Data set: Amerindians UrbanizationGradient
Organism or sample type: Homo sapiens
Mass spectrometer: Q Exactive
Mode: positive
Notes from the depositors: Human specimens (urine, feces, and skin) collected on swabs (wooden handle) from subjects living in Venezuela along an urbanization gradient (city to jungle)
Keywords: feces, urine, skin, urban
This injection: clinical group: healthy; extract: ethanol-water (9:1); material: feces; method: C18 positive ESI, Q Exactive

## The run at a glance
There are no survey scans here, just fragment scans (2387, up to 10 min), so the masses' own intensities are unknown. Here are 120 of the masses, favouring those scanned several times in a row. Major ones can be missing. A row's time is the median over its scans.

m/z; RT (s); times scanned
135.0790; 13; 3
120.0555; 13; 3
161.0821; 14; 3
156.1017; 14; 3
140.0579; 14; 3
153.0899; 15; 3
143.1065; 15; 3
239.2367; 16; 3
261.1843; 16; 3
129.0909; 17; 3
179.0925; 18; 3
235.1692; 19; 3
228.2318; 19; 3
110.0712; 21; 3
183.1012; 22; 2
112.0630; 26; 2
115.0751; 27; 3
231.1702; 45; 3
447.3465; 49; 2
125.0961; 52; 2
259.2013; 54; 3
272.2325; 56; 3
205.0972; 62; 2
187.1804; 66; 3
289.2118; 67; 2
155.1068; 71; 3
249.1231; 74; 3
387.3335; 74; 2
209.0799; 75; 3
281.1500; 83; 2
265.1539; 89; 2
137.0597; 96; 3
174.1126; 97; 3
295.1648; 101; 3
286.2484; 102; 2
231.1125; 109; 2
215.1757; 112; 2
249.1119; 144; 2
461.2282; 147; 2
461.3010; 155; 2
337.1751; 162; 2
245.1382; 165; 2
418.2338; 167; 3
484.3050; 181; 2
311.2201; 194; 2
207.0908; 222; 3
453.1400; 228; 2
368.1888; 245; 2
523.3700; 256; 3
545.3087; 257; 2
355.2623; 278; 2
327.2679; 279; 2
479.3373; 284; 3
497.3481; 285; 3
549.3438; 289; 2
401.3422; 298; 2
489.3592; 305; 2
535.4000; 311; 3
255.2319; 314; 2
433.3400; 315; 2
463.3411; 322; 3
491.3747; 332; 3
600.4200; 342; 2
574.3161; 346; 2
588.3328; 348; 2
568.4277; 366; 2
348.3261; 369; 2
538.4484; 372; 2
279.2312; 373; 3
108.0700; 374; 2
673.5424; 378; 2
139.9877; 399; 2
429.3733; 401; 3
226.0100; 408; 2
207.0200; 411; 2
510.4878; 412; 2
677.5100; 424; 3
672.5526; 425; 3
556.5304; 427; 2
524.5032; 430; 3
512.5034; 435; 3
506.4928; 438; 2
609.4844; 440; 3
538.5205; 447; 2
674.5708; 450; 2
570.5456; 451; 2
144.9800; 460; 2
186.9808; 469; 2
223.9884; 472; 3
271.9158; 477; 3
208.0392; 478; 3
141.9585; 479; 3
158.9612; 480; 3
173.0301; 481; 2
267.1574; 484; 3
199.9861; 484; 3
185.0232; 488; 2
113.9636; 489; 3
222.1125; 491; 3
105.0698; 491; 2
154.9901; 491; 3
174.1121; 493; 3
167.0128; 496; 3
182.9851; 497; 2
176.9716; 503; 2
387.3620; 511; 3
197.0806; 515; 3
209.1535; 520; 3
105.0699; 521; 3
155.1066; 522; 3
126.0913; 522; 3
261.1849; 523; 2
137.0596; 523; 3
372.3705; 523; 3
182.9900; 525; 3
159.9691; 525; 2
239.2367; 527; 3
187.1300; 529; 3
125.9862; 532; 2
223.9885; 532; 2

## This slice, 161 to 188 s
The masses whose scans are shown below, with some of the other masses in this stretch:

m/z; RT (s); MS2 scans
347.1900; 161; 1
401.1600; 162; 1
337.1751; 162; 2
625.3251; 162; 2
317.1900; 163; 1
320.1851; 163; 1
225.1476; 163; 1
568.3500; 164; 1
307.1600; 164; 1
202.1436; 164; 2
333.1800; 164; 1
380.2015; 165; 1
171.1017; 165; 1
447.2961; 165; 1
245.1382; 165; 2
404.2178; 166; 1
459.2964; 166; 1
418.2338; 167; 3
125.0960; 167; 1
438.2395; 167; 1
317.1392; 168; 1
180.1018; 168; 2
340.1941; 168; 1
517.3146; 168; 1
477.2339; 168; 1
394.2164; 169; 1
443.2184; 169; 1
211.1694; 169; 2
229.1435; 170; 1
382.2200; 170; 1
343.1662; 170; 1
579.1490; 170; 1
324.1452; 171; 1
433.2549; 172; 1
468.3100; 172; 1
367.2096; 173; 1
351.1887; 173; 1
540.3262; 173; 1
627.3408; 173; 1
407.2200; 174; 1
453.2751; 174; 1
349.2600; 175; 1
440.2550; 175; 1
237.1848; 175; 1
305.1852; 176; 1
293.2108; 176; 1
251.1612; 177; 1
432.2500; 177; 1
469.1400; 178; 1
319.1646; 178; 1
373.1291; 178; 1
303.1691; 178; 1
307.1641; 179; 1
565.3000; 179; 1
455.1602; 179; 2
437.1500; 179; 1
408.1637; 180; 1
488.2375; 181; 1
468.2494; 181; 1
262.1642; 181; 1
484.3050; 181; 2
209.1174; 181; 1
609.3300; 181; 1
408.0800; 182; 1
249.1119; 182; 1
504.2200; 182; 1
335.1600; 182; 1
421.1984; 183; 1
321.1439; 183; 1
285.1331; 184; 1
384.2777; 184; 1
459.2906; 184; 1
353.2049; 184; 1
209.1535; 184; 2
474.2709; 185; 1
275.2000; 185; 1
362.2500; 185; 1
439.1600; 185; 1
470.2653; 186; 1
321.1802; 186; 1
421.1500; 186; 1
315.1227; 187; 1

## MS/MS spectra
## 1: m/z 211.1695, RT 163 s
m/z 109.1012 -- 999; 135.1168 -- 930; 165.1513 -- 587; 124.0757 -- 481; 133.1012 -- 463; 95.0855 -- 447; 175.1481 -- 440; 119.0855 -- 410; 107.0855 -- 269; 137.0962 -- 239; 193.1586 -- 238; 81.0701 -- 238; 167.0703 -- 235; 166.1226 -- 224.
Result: Likely formula C13H22O2 ([M+H]+, ion C13H23O2+).
Annotated peaks:
  193.1586 C13H21O+ (loss of H2O)
  175.1481 C13H19+ (loss of 2 H2O)
  137.0962 C9H13O+ (loss of C4H10O)
  135.1168 C10H15+ (loss of C3H8O2)
  133.1012 C10H13+
  109.1012 C8H13+
  107.0855 C8H11+
  95.0855 C7H11+
  81.0701 C6H9+

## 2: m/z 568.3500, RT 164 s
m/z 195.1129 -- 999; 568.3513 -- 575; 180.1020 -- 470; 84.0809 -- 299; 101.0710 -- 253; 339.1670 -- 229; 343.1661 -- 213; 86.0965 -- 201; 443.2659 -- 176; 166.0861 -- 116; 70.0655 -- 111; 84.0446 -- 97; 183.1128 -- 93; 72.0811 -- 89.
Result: By mass alone: 101.0710 C4H9N2O+, 86.0965 C5H12N+, 84.0809 C5H10N+, 84.0446 C4H6NO+, 72.0811 C4H10N+, 70.0655 C4H8N+. Commonly read as 86.0965 (leucine or isoleucine immonium), 84.0809 (lysine or pipecolate immonium), though other structures fit. No confident formula. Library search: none.

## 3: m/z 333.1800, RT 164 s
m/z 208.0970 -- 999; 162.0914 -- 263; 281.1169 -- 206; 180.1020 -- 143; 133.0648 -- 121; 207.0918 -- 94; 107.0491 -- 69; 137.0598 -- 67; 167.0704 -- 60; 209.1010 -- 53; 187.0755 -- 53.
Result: Ion formula probably C18H25N2O4+. This scan alone may not settle the call.
Annotated peaks:
  208.0970 C11H14NO3+
  187.0755 C12H11O2+
  180.1020 C10H14NO2+
  167.0704 C9H11O3+
  162.0914 C10H12NO+
  137.0598 C8H9O2+
  133.0648 C9H9O+
  107.0491 C7H7O+

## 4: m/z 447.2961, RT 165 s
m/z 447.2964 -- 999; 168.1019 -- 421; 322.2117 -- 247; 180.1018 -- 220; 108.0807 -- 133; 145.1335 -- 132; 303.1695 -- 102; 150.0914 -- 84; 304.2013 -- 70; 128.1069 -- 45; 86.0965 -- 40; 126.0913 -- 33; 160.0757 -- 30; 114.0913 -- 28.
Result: Ion formula probably C24H39N4O4+.
Annotated peaks:
  447.2964 C24H39N4O4+ (precursor)
  322.2117 C17H28N3O3+
  304.2013 C17H26N3O2+
  303.1695 C17H23N2O3+
  180.1018 C10H14NO2+
  168.1019 C9H14NO2+
  160.0757 C10H10NO+
  150.0914 C9H12NO+
  145.1335 C7H17N2O+
  128.1069 C7H14NO+
  126.0913 C7H12NO+
  114.0913 C6H12NO+
  108.0807 C7H10N+
  86.0965 C5H12N+

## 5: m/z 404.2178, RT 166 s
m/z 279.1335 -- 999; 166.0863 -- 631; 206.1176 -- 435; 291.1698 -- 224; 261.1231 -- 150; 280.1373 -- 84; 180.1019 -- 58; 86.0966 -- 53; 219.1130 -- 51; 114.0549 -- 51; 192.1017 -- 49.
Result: Ion formula probably C21H30N3O5+. Another ion of the same compound would help confirm this.
Annotated peaks:
  291.1698 C16H23N2O3+
  279.1335 C14H19N2O4+
  261.1231 C14H17N2O3+
  219.1130 C12H15N2O2+
  206.1176 C12H16NO2+
  192.1017 C11H14NO2+
  180.1019 C10H14NO2+
  166.0863 C9H12NO2+
  114.0549 C5H8NO2+
  86.0966 C5H12N+

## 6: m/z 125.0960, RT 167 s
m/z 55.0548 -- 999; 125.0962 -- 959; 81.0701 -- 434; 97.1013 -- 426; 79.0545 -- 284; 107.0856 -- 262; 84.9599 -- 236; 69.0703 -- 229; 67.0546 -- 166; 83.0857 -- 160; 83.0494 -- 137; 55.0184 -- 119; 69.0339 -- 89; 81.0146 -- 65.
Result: The ion is C8H13O+.
Annotated peaks:
  125.0962 C8H13O+ (precursor)
  107.0856 C8H11+ (loss of H2O)
  97.1013 C7H13+ (loss of CO)
  83.0857 C6H11+ (loss of C2H2O)
  83.0494 C5H7O+ (loss of C3H6)
  81.0701 C6H9+ (loss of C2H4O)
  79.0545 C6H7+ (loss of C2H6O)
  69.0703 C5H9+ (loss of C3H4O)
  69.0339 C4H5O+ (loss of C4H8)
  67.0546 C5H7+ (loss of C3H6O)
  55.0548 C4H7+ (loss of C4H6O)
  55.0184 C3H3O+ (loss of C5H10)

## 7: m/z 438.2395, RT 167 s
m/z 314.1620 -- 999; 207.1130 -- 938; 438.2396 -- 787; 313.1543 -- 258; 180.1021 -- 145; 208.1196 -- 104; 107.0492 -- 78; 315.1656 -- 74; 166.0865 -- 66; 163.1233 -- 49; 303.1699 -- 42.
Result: Tentative formulas, best first: C25H32N3O4+, score 0.09. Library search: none.

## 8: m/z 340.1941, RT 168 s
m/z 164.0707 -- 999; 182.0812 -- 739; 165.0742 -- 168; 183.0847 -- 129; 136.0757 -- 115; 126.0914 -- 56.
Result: Tentative formulas, best first: C18H30NO3S+, score 0.84. Top candidate: [M+H]+ of C18H29NO3S. Assuming C18H30NO3S+: assigned product ions: 182.0812 C9H12NO3+, 164.0707 C9H10NO2+, 136.0757 C8H10NO+, 126.0914 C7H12NO+. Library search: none.

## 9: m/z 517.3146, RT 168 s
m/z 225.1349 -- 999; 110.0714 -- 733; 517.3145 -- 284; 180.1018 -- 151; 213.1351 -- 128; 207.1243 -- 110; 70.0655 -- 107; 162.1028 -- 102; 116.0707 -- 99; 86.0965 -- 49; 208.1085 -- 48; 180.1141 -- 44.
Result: By mass alone: 116.0707 C5H10NO2+, 70.0655 C4H8N+. No confident formula. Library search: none.

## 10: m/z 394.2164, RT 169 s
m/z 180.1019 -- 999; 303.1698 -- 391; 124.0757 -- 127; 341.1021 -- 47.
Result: Tentative formulas, best first: C20H32N3O3S+, score 0.21. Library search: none.

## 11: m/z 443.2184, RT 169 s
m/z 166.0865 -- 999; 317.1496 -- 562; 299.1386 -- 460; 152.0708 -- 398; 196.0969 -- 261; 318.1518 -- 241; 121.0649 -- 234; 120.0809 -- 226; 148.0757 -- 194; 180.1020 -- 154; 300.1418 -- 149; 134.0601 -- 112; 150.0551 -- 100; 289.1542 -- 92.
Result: By mass alone: 120.0809 C8H10N+. Commonly read as 120.0809 (phenylalanine immonium), though other structures fit. No confident formula. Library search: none.

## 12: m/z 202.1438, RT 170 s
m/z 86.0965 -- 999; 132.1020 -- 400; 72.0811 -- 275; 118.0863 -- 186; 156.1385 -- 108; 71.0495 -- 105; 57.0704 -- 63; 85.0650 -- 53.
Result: Likely formula C10H19NO3 ([M+H]+, ion C10H20NO3+). Likely class: Carboxylic acids and derivatives.
Annotated peaks:
  156.1385 C9H18NO+ (loss of CH2O2)
  132.1020 C6H14NO2+ (loss of C4H6O)
  118.0863 C5H12NO2+ (loss of C5H8O)
  86.0965 C5H12N+
  85.0650 C5H9O+
  72.0811 C4H10N+
  71.0495 C4H7O+
  57.0704 C4H9+

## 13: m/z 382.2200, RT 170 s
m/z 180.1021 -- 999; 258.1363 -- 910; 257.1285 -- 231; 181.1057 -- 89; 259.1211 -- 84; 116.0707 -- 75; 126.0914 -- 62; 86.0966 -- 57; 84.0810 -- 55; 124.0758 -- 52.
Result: Ion formula probably C20H32NO6+. This scan alone may not settle the call.

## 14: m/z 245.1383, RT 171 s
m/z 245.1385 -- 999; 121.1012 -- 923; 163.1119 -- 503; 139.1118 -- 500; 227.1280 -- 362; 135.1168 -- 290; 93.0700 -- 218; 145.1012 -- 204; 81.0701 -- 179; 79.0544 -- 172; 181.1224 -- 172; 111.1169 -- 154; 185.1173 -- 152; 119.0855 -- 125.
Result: Likely formula C12H20O5 ([M+H]+, ion C12H21O5+).
Annotated peaks:
  245.1385 C12H21O5+ (precursor)
  227.1280 C12H19O4+ (loss of H2O)
  185.1173 C10H17O3+ (loss of C2H4O2)
  181.1224 C11H17O2+ (loss of CH2O2 + H2O)
  163.1119 C11H15O+
  145.1012 C11H13+
  139.1118 C9H15O+
  135.1168 C10H15+
  119.0855 C9H11+
  111.1169 C8H15+
  93.0700 C7H9+
  81.0701 C6H9+
  79.0544 C6H7+
Chance of each structure for C12H20O5 [M+H]+:
  Pandangolide 1a, CC1CCCCCC(O)C(=O)C(O)CC(=O)O1 0.09
  6-[5-(carboxymethyl)oxolan-2-yl]hexanoic acid, O=C(O)CCCCCC1CCC(CC(=O)O)O1 0.05
  O=C(O)CCCCCCCC1OC(=O)CC1O 0.03
  other 0.83

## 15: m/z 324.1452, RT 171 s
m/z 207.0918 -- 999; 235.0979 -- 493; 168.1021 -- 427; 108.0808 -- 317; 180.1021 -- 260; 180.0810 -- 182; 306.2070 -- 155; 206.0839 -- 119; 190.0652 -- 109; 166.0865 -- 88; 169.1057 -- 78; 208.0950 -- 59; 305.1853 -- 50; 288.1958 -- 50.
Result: Ion formula probably C16H22NO6+. The call may need more than this one scan.
Annotated peaks:
  235.0979 C13H15O4+ (loss of C3H7NO2)
  190.0652 C14H8N+
  180.1021 C10H14NO2+
  180.0810 C13H10N+
  168.1021 C9H14NO2+
  166.0865 C9H12NO2+
  108.0808 C7H10N+

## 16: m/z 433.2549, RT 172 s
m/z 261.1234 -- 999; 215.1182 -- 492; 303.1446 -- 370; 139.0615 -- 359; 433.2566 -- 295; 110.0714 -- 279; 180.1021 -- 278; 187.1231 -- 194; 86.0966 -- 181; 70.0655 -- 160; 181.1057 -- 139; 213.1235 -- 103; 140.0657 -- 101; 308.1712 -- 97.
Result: Likely formula C21H32N6O4 ([M+H]+, ion C21H33N6O4+).
Annotated peaks:
  433.2566 C21H33N6O4+ (precursor)
  308.1712 C14H22N5O3+
  303.1446 C15H19N4O3+
  261.1234 C14H17N2O3+
  215.1182 C13H15N2O+
  213.1235 C10H17N2O3+
  187.1231 C12H15N2+
  180.1021 C10H14NO2+
  139.0615 C5H7N4O+
  110.0714 C5H8N3+
  86.0966 C5H12N+
  70.0655 C4H8N+

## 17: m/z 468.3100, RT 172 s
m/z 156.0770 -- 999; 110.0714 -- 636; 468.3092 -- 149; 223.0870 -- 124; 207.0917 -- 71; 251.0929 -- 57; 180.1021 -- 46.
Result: The ion is C24H42N3O6+. Likely class: Carboxylic acids and derivatives.
Annotated peaks:
  468.3092 C24H42N3O6+ (precursor)
  251.0929 C13H15O5+
  223.0870 C14H11N2O+
  207.0917 C14H11N2+
  180.1021 C10H14NO2+
  156.0770 C6H10N3O2+
  110.0714 C5H8N3+

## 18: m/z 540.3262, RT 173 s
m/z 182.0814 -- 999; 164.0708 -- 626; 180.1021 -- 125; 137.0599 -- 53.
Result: Tentative formulas, best first: C27H46N3O8+, score 0.09. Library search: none.

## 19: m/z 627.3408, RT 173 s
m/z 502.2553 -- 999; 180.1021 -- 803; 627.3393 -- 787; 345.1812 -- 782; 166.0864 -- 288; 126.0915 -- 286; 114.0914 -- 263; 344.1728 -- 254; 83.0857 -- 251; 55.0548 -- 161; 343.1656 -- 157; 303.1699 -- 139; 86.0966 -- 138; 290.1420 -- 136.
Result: Likely formula C33H46N4O8 ([M+H]+, ion C33H47N4O8+). Likely class: Tetrapyrroles and derivatives. This scan alone may not settle the call.
Annotated peaks:
  627.3393 C33H47N4O8+ (precursor)
  502.2553 C26H36N3O7+
  345.1812 C19H25N2O4+
  344.1728 C19H24N2O4+•
  343.1656 C19H23N2O4+
  303.1699 C17H23N2O3+
  290.1420 C19H18N2O+•
  180.1021 C10H14NO2+
  166.0864 C9H12NO2+
  126.0915 C7H12NO+
  114.0914 C6H12NO+
  86.0966 C5H12N+
  83.0857 C6H11+
  55.0548 C4H7+

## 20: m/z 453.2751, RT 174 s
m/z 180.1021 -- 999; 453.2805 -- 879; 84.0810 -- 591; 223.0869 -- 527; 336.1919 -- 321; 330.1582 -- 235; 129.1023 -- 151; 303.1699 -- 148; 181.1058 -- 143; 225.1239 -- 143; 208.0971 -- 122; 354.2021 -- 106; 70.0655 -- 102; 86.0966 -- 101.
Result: By mass alone: 86.0966 C5H12N+, 84.0810 C5H10N+, 70.0655 C4H8N+. Commonly read as 84.0810 (lysine or pipecolate immonium), though other structures fit. No confident formula. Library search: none.

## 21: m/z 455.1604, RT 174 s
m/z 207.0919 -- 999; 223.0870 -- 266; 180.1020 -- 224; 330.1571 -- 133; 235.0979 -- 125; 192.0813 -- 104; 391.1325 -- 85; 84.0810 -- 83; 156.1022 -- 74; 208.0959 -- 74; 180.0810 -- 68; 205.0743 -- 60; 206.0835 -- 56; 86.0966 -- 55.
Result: By mass alone: 156.1022 C8H14NO2+, 86.0966 C5H12N+, 84.0810 C5H10N+. Tentative formulas, best first: C27H23N2O5+, score 0.15. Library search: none.

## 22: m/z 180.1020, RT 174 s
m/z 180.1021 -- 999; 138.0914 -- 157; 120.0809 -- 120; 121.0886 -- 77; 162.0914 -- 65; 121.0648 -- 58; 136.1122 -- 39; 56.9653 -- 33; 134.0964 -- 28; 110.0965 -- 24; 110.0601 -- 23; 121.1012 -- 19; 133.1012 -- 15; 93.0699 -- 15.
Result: The ion is C10H14NO2+.
Annotated peaks:
  180.1021 C10H14NO2+ (precursor)
  162.0914 C10H12NO+ (loss of H2O)
  138.0914 C8H12NO+ (loss of C2H2O)
  136.1122 C9H14N+ (loss of CO2)
  134.0964 C9H12N+ (loss of CH2O2)
  121.0648 C8H9O+ (loss of C2H5NO)
  120.0809 C8H10N+ (loss of C2H4O2)
  110.0965 C7H12N+ (loss of C3H2O2)
  110.0601 C6H8NO+ (loss of C4H6O)
  93.0699 C7H9+ (loss of C3H5NO2)

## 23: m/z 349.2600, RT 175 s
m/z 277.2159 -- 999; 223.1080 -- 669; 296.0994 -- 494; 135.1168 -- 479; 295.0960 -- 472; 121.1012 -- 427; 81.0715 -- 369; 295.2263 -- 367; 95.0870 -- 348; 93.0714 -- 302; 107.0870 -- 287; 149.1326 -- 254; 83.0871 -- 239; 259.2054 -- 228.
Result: By mass alone: 149.1326 C11H17+, 135.1168 C10H15+. No confident formula. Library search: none.

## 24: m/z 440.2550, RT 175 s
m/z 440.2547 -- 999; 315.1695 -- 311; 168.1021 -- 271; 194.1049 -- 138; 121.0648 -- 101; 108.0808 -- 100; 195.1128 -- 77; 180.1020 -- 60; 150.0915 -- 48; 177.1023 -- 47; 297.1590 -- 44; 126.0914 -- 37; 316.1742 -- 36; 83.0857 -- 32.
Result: By mass alone: 108.0808 C7H10N+, 83.0857 C6H11+. Tentative formulas, best first: C25H34N3O4+, score 0.22. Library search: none.

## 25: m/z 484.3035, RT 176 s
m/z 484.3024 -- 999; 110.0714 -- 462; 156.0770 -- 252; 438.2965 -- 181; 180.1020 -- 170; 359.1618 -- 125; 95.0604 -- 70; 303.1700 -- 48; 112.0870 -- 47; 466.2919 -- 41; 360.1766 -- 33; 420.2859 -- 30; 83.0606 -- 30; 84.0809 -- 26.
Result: Ion formula probably C24H42N3O7+. This scan alone may not settle the call.
Annotated peaks:
  484.3024 C24H42N3O7+ (precursor)
  466.2919 C24H40N3O6+ (loss of H2O)
  438.2965 C23H40N3O5+ (loss of CH2O2)
  420.2859 C23H38N3O4+ (loss of CH2O2 + H2O)
  360.1766 C15H26N3O7+
  180.1020 C10H14NO2+
  156.0770 C6H10N3O2+
  112.0870 C5H10N3+
  110.0714 C5H8N3+
  95.0604 C5H7N2+
  84.0809 C5H10N+
  83.0606 C4H7N2+

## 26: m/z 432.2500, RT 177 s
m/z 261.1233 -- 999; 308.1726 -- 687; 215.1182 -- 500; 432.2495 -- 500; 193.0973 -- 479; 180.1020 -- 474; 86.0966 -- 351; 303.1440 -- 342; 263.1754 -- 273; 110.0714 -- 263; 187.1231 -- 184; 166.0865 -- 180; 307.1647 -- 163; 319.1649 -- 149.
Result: By mass alone: 86.0966 C5H12N+. Commonly read as 86.0966 (leucine or isoleucine immonium), though other structures fit. No confident formula. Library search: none.

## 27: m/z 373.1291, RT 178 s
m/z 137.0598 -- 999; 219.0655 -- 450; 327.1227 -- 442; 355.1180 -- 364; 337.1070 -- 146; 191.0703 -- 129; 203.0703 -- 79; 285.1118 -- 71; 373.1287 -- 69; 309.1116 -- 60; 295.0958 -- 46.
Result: Likely formula C20H20O7 ([M+H]+, ion C20H21O7+).
Annotated peaks:
  373.1287 C20H21O7+ (precursor)
  355.1180 C20H19O6+ (loss of H2O)
  337.1070 C20H17O5+ (loss of 2 H2O)
  327.1227 C19H19O5+ (loss of CH2O2)
  309.1116 C19H17O4+ (loss of CH2O2 + H2O)
  295.0958 C18H15O4+ (loss of C2H6O3)
  285.1118 C17H17O4+ (loss of C3H4O3)
  219.0655 C12H11O4+
  203.0703 C12H11O3+
  191.0703 C11H11O3+
  137.0598 C8H9O2+

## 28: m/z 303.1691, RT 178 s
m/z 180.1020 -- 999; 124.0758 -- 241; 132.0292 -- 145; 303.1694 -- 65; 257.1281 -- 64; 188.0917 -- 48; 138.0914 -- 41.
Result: Ion formula probably C17H23N2O3+.
Annotated peaks:
  303.1694 C17H23N2O3+ (precursor)
  257.1281 C15H17N2O2+ (loss of C2H6O)
  180.1020 C10H14NO2+
  138.0914 C8H12NO+
  124.0758 C7H10NO+

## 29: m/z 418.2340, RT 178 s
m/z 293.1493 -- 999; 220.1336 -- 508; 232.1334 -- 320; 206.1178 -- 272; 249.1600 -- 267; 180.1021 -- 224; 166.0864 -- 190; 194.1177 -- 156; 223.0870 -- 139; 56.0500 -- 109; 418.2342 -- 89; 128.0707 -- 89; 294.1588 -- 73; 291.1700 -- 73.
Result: Ion formula probably C22H32N3O5+.
Annotated peaks:
  418.2342 C22H32N3O5+ (precursor)
  293.1493 C15H21N2O4+
  291.1700 C16H23N2O3+
  249.1600 C14H21N2O2+
  232.1334 C14H18NO2+
  223.0870 C14H11N2O+
  220.1336 C13H18NO2+
  206.1178 C12H16NO2+
  194.1177 C11H16NO2+
  180.1021 C10H14NO2+
  166.0864 C9H12NO2+
  128.0707 C6H10NO2+
  56.0500 C3H6N+

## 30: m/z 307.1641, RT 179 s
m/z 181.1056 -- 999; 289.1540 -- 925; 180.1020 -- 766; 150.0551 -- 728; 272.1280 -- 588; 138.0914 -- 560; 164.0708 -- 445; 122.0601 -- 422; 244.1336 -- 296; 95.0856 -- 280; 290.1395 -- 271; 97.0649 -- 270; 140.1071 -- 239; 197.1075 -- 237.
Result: Ion formula probably C16H23N2O4+.
Annotated peaks:
  290.1395 C16H20NO4+ (loss of NH3)
  289.1540 C16H21N2O3+ (loss of H2O)
  272.1280 C16H18NO3+ (loss of H2O + NH3)
  244.1336 C15H18NO2+ (loss of CH5NO2)
  197.1075 C13H13N2+
  180.1020 C10H14NO2+
  164.0708 C9H10NO2+
  150.0551 C8H8NO2+
  140.1071 C8H14NO+
  138.0914 C8H12NO+
  122.0601 C7H8NO+
  97.0649 C6H9O+
  95.0856 C7H11+

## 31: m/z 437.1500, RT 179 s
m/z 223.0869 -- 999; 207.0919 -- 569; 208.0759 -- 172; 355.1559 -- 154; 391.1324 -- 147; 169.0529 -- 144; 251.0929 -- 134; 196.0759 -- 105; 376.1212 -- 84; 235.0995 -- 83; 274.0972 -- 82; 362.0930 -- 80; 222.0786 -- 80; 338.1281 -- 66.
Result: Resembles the [M+H]+ spectrum of Losartan Carboxaldehyde (CCCCc1nc(Cl)c(C=O)n1Cc1ccc(-c2ccccc2-c2nn[nH]n2)cc1, m/z 421.1538); the precursor differs by +O. So [M+H]+ of C22H21ClN6O2. The formula is firmer than the structure.
Annotated peaks:
  355.1559 C22H19N4O+ (loss of H3ClN2O)
  274.0972 C17H12N3O+
  251.0929 C14H11N4O+
  235.0995 C13H16ClN2+
  223.0869 C14H11N2O+
  208.0759 C14H10NO+
  207.0919 C14H11N2+
  196.0759 C13H10NO+
  169.0529 C8H10ClN2+

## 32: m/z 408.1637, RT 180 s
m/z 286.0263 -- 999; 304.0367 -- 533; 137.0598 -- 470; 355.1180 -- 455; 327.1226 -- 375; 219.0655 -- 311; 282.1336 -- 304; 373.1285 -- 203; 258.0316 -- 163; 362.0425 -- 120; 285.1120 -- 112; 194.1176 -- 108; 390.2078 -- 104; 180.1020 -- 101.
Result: Ion formula probably C20H26NO8+.
Annotated peaks:
  373.1285 C20H21O7+ (loss of H2O + NH3)
  355.1180 C20H19O6+ (loss of 2 H2O + NH3)
  327.1226 C19H19O5+
  285.1120 C17H17O4+
  282.1336 C14H20NO5+
  219.0655 C12H11O4+
  194.1176 C11H16NO2+
  180.1020 C10H14NO2+
  137.0598 C8H9O2+

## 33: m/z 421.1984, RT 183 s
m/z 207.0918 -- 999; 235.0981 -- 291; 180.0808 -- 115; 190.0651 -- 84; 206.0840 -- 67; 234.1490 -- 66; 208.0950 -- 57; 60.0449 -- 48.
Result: Likely formula C22H24N6O3 ([M+H]+, ion C22H25N6O3+).
Annotated peaks:
  235.0981 C14H11N4+
  234.1490 C14H20NO2+
  207.0918 C14H11N2+
  190.0651 C14H8N+
  180.0808 C13H10N+
  60.0449 C2H6NO+

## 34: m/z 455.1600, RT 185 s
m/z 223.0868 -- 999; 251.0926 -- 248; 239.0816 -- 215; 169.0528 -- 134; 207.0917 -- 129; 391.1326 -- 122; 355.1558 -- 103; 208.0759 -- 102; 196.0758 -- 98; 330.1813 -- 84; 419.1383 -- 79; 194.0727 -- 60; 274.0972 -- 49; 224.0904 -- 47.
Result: Ion formula probably C22H24ClN6O3+.
Annotated peaks:
  419.1383 C22H20ClN6O+ (loss of 2 H2O)
  274.0972 C17H12N3O+
  251.0926 C14H11N4O+
  223.0868 C14H11N2O+
  208.0759 C14H10NO+
  207.0917 C14H11N2+
  196.0758 C13H10NO+
  194.0727 C11H13ClN+
  169.0528 C8H10ClN2+

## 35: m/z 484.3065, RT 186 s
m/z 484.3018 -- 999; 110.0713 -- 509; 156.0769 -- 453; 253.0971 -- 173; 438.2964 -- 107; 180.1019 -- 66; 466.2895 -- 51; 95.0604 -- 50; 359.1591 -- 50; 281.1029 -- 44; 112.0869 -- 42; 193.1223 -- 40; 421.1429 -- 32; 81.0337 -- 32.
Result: By mass alone: 95.0604 C5H7N2+. No confident formula. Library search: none.

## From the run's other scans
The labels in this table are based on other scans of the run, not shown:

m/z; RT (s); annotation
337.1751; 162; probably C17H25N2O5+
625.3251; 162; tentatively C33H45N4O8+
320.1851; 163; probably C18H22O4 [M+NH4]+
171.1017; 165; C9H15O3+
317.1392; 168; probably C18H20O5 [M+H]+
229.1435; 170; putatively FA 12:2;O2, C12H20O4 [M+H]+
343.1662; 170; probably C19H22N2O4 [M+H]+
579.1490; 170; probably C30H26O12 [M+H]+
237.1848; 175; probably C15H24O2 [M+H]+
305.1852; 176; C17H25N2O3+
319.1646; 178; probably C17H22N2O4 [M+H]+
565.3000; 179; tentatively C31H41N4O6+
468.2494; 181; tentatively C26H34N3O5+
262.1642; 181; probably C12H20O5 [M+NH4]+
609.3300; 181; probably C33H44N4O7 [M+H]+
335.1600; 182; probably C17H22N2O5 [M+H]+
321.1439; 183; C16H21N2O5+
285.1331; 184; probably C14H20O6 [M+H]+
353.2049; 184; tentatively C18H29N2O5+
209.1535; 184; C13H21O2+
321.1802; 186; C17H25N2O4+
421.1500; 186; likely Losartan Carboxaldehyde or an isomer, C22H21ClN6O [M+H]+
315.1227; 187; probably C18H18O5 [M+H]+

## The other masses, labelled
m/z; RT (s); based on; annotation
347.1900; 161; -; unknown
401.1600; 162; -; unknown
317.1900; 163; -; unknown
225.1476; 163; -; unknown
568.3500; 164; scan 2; unknown
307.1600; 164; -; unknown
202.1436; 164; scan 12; probably C10H19NO3 [M+H]+
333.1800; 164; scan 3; tentatively C18H25N2O4+
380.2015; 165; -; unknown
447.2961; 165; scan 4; tentatively C24H39N4O4+
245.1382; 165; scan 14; probably C12H20O5 [M+H]+
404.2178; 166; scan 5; tentatively C21H30N3O5+
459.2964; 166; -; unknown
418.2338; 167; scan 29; tentatively C22H32N3O5+
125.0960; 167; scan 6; C8H13O+
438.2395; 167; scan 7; unknown
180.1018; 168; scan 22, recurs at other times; C10H14NO2+ (perhaps background, or a peak's tail)
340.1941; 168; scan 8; unknown
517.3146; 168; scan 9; unknown
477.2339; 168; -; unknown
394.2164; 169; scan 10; unknown
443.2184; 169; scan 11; unknown
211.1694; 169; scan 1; probably C13H22O2 [M+H]+
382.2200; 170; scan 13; tentatively C20H32NO6+
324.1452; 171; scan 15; tentatively C16H22NO6+
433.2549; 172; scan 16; probably C21H32N6O4 [M+H]+
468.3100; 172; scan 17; C24H42N3O6+
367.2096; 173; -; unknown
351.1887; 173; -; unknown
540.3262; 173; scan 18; unknown
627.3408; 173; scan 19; probably C33H46N4O8 [M+H]+
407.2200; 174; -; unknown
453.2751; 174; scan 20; unknown
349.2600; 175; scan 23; unknown
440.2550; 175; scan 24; unknown
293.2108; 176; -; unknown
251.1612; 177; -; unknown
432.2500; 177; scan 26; unknown
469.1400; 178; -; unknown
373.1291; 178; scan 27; probably C20H20O7 [M+H]+
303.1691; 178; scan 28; tentatively C17H23N2O3+
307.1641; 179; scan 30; tentatively C16H23N2O4+
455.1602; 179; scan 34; tentatively C22H24ClN6O3+
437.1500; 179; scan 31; probably C22H21ClN6O2 [M+H]+
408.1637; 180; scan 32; tentatively C20H26NO8+
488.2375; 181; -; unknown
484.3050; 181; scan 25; tentatively C24H42N3O7+
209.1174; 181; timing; probably [M+H-2H2O]+ of the molecule that gives 262.1642 (C12H20O5)
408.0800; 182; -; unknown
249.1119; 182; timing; probably [M+H-2H2O]+ of the molecule that gives 285.1331 (C14H20O6)
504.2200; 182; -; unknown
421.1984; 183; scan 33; probably C22H24N6O3 [M+H]+
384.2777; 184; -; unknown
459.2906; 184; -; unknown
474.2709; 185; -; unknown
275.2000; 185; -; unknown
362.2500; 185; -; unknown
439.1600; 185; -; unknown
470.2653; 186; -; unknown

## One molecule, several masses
- At 181 s, 2 masses probably come from one molecule, C12H20O5: 262.1642 [M+NH4]+ and 209.1174 [M+H-2H2O]+.
- At 184 s, 2 masses probably come from one molecule, C14H20O6: 285.1331 [M+H]+ and 249.1119 [M+H-2H2O]+.